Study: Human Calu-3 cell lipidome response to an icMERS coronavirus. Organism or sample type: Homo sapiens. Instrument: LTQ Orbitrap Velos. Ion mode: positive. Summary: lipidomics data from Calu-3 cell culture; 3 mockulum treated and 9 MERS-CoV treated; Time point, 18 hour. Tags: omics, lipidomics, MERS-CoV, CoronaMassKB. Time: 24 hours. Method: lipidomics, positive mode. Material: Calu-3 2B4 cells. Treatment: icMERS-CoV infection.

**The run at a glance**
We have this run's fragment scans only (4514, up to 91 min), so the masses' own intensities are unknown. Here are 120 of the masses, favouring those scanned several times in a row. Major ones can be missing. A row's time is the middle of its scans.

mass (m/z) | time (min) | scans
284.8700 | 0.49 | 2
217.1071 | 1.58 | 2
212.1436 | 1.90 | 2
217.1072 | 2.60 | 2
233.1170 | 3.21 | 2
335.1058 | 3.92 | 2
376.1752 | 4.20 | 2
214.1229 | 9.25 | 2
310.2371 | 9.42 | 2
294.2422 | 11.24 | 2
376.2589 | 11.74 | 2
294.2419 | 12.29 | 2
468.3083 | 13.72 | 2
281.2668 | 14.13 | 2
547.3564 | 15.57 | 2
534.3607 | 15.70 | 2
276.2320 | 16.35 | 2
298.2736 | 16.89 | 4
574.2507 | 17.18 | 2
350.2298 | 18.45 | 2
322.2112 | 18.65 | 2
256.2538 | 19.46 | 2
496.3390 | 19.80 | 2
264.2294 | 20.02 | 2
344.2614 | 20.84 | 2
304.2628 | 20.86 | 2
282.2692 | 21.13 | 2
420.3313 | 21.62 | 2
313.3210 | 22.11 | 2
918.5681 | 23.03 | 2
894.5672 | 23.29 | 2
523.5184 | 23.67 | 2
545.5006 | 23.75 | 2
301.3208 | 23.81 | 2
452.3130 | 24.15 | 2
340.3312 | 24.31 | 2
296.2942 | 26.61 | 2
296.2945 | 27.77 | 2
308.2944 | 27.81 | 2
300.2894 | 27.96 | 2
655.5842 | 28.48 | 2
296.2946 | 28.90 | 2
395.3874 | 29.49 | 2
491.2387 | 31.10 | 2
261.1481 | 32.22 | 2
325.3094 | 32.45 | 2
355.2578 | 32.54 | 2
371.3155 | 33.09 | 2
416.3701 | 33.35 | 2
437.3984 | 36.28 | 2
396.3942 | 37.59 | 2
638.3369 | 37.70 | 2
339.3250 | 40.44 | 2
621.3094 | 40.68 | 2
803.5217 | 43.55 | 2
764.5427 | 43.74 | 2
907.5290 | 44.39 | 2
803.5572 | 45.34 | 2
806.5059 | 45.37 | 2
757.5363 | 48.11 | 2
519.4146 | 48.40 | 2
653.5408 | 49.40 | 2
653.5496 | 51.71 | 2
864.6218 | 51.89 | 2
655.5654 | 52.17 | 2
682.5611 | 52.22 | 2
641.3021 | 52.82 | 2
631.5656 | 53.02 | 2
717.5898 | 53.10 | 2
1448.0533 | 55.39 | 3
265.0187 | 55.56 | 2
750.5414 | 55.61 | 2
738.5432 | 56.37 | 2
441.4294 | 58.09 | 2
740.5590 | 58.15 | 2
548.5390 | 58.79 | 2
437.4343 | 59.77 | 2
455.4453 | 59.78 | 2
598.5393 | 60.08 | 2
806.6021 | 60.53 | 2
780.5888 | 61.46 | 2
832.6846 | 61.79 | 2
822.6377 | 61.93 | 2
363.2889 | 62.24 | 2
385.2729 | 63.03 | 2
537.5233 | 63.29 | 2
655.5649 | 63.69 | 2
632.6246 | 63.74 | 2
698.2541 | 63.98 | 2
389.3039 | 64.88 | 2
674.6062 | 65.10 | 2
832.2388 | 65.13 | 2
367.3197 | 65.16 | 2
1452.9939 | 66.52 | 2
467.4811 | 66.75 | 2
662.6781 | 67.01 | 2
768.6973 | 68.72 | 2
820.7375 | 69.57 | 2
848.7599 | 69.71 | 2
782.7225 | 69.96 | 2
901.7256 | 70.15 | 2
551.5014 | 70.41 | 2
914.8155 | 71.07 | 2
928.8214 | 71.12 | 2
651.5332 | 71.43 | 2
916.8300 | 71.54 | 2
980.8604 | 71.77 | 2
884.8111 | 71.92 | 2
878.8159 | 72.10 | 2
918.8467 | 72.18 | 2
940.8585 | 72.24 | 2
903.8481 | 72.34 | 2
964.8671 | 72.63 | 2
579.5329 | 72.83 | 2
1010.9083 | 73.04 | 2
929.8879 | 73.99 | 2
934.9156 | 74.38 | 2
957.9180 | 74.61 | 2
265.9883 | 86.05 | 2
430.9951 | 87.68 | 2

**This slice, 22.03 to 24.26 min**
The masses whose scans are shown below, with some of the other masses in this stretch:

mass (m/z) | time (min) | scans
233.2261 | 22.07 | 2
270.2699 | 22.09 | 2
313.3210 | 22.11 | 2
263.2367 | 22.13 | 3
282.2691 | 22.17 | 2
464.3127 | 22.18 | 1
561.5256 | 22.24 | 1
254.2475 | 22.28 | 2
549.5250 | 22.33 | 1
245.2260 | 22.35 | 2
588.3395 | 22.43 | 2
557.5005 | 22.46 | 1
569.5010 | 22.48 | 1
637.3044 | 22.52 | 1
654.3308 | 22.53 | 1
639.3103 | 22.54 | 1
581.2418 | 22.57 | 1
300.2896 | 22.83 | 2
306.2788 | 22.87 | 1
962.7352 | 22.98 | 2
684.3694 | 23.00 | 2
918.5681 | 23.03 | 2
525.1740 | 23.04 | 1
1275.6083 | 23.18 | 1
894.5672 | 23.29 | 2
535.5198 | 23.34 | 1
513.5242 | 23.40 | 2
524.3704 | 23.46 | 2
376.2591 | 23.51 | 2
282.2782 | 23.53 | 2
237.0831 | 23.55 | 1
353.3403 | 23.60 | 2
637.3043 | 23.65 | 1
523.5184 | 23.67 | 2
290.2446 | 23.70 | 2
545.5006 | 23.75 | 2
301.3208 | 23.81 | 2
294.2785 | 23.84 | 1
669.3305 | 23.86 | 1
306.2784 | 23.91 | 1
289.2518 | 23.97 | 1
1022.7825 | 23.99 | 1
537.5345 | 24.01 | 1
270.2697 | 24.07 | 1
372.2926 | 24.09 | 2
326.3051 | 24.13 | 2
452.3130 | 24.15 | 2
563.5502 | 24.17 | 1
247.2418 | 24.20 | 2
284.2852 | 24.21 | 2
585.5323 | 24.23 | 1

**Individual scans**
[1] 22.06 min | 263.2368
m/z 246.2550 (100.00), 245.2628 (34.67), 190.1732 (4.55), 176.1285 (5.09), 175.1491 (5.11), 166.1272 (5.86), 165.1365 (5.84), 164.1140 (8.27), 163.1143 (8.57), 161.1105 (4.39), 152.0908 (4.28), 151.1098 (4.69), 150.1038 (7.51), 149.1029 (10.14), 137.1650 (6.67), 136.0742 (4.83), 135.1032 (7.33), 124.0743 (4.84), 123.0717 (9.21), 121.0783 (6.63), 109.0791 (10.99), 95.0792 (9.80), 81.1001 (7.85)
Best ion formula, uncertain: C18H31O+. A better scan would help confirm this. Some main peaks are unassigned, so the spectrum may be mixed.

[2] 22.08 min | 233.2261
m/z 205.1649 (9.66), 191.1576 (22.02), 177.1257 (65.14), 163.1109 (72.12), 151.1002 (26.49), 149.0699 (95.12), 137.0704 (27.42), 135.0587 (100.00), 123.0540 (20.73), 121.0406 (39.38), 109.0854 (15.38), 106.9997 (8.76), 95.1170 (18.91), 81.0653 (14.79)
Composition C17H29+; not identified further. A better scan would help confirm this. Some main peaks are unassigned, so the spectrum may be mixed.

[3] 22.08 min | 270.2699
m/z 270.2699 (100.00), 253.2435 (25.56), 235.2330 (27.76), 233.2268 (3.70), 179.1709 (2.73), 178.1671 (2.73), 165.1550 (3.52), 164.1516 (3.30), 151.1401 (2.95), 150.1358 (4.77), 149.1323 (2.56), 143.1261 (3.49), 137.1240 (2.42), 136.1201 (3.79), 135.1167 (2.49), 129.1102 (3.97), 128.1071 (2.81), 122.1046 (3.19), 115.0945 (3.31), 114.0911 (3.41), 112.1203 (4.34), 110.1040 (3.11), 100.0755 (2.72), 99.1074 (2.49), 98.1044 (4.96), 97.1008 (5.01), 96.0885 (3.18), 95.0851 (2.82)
Mass differences fit NH3 to 253.2435, H2O + NH3 to 235.2330. No formula scored well. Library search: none.

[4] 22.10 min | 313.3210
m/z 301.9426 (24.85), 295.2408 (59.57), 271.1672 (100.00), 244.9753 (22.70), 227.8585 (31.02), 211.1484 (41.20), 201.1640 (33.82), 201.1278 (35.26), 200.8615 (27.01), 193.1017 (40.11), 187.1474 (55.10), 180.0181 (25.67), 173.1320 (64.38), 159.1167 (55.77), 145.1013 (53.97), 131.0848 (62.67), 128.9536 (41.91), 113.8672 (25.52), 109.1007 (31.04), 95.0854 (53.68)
Fragments with one fitting formula: 109.1007 C8H13+, 95.0854 C7H11+. No formula scored well. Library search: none.

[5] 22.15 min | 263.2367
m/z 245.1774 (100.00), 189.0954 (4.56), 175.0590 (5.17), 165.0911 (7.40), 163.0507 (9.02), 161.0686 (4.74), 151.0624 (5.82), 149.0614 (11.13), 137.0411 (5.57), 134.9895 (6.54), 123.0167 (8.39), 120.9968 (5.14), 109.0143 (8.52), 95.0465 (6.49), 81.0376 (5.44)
Best ion formula, uncertain: C18H31O+. A better scan would help confirm this. Some main peaks are unassigned, so the spectrum may be mixed.

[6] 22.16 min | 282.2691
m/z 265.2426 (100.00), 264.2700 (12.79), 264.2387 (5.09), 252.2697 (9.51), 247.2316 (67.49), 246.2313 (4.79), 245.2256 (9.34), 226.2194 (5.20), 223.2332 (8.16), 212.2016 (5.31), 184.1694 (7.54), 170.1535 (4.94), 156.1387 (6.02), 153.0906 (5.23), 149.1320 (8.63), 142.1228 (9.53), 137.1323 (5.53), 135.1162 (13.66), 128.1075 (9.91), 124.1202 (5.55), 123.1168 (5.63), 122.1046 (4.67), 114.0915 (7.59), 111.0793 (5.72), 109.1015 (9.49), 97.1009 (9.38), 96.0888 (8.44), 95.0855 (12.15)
Mass differences fit NH3 to 265.2426, H2O + NH3 to 247.2316. No formula scored well. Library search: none.

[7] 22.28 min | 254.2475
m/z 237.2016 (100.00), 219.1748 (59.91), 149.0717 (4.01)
Composition C16H32NO+; not identified further. A better scan would help confirm this. Some main peaks are unassigned, so the spectrum may be mixed.

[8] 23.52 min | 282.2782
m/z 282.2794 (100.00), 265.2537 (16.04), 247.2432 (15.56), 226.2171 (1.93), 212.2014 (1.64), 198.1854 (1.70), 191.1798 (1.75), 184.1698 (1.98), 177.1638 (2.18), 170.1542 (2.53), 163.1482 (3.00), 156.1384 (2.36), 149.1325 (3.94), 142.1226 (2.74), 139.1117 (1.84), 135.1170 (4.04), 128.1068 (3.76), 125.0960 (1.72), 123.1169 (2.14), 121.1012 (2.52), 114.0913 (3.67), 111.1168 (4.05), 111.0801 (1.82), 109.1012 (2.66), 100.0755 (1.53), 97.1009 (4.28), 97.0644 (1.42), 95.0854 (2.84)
A weak lead: FA 18:1 amide, C18H35NO, [M+H]+.
Fragment ions: 95.0854 C7H11+; 97.0644 C6H9O+; 97.1009 C7H13+; 100.0755 C5H10NO+; 109.1012 C8H13+; 111.0801 C7H11O+; 111.1168 C8H15+; 114.0913 C6H12NO+; 121.1012 C9H13+; 123.1169 C9H15+; 125.0960 C8H13O+; 128.1068 C7H14NO+; 135.1170 C10H15+; 139.1117 C9H15O+; 142.1226 C8H16NO+; 149.1325 C11H17+; 156.1384 C9H18NO+; 170.1542 C10H20NO+; 184.1698 C11H22NO+ loss of C7H14; 198.1854 C12H24NO+ loss of C6H12; 212.2014 C13H26NO+ loss of C5H10; 226.2171 C14H28NO+ loss of C4H8; 247.2432 C18H31+ loss of H2O + NH3; 265.2537 C18H33O+ loss of NH3; 282.2794 C18H36NO+ precursor

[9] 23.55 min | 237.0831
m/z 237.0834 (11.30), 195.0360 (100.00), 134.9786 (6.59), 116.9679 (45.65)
Likely inorganic or metal-containing ion.

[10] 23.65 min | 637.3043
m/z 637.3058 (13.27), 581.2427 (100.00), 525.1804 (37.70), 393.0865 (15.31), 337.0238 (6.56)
Mass differences fit C4H8 to 581.2427. Formula candidates: C27H50NaO15+, score 0.57. If right, neutral C27H50O15, [M+Na]+. If C27H50NaO15+: assigned product ions: 581.2427 C23H42NaO15+, 525.1804 C19H34NaO15+, 393.0865 C11H21O15+. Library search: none.

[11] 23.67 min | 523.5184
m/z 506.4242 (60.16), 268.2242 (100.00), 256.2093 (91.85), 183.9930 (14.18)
Best ion formula, uncertain: C33H67N2O2+. A better scan would help confirm this. Some main peaks are unassigned, so the spectrum may be mixed.

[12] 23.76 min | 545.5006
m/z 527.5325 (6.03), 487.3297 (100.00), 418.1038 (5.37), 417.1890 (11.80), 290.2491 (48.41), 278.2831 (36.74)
Best ion formula, uncertain: C33H66N2NaO2+. This ion alone may not settle the call. Some main peaks are unassigned, so the spectrum may be mixed.

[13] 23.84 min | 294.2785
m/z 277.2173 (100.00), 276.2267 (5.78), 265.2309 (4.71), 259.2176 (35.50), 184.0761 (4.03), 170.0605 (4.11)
Best ion formula, uncertain: C19H36NO+. A better scan would help confirm this. Some main peaks are unassigned, so the spectrum may be mixed.

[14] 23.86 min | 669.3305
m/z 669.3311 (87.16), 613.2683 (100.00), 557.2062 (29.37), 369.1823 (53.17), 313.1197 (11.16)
Mass differences fit C4H8 to 613.2683. Formula candidates: C34H55O9P2+, score 0.18; C39H51NaO6P+, score 0.09. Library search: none.

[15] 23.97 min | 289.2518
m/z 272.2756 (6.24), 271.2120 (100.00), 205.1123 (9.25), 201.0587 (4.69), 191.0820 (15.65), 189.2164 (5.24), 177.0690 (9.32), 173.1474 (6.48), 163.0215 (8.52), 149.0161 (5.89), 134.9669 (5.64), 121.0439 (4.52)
Composition C20H33O+; not identified further. A better scan would help confirm this. Some main peaks are unassigned, so the spectrum may be mixed.

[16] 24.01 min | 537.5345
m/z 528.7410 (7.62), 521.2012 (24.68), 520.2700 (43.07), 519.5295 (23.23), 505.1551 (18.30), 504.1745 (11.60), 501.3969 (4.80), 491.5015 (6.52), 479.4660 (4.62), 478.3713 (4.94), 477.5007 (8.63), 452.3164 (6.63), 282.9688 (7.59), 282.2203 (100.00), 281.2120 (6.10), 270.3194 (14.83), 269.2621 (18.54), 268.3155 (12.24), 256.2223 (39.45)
Best ion formula, uncertain: C34H69N2O2+. A better scan would help confirm this. Some main peaks are unassigned, so the spectrum may be mixed.

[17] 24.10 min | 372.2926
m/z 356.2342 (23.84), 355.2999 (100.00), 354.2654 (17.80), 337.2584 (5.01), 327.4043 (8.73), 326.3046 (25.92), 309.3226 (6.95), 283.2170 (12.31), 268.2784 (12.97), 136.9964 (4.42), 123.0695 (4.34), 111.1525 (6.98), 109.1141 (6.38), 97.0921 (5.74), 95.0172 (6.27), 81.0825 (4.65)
Composition C21H42NO2S+; not identified further. A better scan would help confirm this.

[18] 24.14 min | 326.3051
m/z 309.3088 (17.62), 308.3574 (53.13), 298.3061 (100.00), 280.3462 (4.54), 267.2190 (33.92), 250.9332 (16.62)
Best ion formula, uncertain: C20H40NO2+.

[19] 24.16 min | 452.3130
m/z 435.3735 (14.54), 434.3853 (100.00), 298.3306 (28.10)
Composition C22H47NO6P+; not identified further. A better scan would help confirm this. Some main peaks are unassigned, so the spectrum may be mixed.

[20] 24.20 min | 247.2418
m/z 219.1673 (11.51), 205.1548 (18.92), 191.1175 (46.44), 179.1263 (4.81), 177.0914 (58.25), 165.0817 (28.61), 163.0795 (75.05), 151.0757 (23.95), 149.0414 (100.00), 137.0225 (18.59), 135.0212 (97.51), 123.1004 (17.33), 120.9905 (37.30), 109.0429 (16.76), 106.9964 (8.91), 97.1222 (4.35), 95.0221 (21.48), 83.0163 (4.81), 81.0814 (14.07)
Composition C18H31+; not identified further. A better scan would help confirm this. Some main peaks are unassigned, so the spectrum may be mixed.

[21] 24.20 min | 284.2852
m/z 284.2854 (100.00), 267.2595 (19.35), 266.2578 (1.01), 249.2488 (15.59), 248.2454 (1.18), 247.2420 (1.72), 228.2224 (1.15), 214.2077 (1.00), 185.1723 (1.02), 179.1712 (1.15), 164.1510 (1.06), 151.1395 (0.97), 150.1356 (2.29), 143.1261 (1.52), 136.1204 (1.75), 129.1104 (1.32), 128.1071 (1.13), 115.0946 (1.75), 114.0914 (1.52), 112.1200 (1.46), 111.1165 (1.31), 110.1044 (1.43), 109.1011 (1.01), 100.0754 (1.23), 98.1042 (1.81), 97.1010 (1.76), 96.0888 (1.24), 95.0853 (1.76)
Mass differences fit NH3 to 267.2595, H2O + NH3 to 249.2488. No formula scored well. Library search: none.

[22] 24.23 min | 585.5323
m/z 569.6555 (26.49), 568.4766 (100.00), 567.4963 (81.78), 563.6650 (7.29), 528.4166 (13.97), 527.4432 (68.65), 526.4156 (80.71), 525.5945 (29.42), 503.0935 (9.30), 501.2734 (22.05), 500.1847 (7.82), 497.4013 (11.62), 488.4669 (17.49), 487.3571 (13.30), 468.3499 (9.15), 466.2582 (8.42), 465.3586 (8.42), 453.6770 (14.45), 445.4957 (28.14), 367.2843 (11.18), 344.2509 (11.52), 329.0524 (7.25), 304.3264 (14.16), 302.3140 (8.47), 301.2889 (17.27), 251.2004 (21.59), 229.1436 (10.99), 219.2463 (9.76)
Composition C36H70N2NaO2+; not identified further. This ion alone may not settle the call. Some main peaks are unassigned, so the spectrum may be mixed.

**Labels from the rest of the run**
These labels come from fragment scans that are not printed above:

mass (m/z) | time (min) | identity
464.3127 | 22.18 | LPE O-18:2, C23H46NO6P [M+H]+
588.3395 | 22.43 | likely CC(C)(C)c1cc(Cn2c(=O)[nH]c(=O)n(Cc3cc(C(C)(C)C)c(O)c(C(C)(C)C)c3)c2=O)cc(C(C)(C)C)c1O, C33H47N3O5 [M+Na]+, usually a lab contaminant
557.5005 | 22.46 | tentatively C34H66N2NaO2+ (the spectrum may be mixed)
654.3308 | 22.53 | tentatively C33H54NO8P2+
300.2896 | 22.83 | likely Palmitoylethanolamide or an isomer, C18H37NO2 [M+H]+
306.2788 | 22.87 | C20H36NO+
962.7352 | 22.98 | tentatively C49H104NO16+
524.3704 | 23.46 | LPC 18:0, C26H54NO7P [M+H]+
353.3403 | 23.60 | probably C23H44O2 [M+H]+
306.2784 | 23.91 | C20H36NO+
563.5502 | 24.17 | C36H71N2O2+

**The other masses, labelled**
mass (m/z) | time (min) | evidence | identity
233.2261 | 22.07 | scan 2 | probably C17H29+ (the spectrum may be mixed)
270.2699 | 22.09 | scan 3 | unlabelled
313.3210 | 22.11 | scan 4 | unlabelled
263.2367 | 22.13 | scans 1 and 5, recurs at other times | tentatively C18H31O+ (the spectrum may be mixed) (perhaps background, or a peak's tail)
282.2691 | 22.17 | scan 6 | unlabelled
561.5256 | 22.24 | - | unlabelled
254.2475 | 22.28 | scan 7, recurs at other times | probably C16H32NO+ (the spectrum may be mixed) (perhaps background, or a peak's tail)
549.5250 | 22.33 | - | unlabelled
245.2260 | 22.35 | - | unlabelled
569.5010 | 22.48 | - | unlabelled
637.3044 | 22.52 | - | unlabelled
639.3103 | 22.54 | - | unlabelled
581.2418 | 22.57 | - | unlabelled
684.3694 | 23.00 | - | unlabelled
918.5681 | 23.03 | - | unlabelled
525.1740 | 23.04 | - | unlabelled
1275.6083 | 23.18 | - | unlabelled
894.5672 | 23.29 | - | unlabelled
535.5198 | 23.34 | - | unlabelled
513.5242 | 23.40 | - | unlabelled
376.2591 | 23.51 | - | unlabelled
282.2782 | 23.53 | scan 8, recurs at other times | tentatively FA 18:1 amide, C18H35NO [M+H]+, usually a lab contaminant (perhaps background, or a peak's tail)
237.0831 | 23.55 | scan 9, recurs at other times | probably an inorganic or metal-containing ion (perhaps background, or a peak's tail)
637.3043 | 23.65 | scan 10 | unlabelled
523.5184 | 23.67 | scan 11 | tentatively C33H67N2O2+ (the spectrum may be mixed)
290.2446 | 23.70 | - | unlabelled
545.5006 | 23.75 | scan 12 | tentatively C33H66N2NaO2+ (the spectrum may be mixed)
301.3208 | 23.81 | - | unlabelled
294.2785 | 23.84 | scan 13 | tentatively C19H36NO+ (the spectrum may be mixed)
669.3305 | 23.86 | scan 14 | unlabelled
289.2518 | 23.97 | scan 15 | probably C20H33O+ (the spectrum may be mixed)
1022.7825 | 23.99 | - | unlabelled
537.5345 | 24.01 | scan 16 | tentatively C34H69N2O2+ (the spectrum may be mixed)
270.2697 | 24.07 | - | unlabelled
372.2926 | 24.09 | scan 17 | probably C21H42NO2S+
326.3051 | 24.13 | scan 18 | tentatively C20H40NO2+
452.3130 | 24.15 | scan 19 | probably C22H47NO6P+ (the spectrum may be mixed)
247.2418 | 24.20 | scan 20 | probably C18H31+ (the spectrum may be mixed)
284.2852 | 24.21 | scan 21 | unlabelled
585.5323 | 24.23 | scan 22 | probably C36H70N2NaO2+ (the spectrum may be mixed)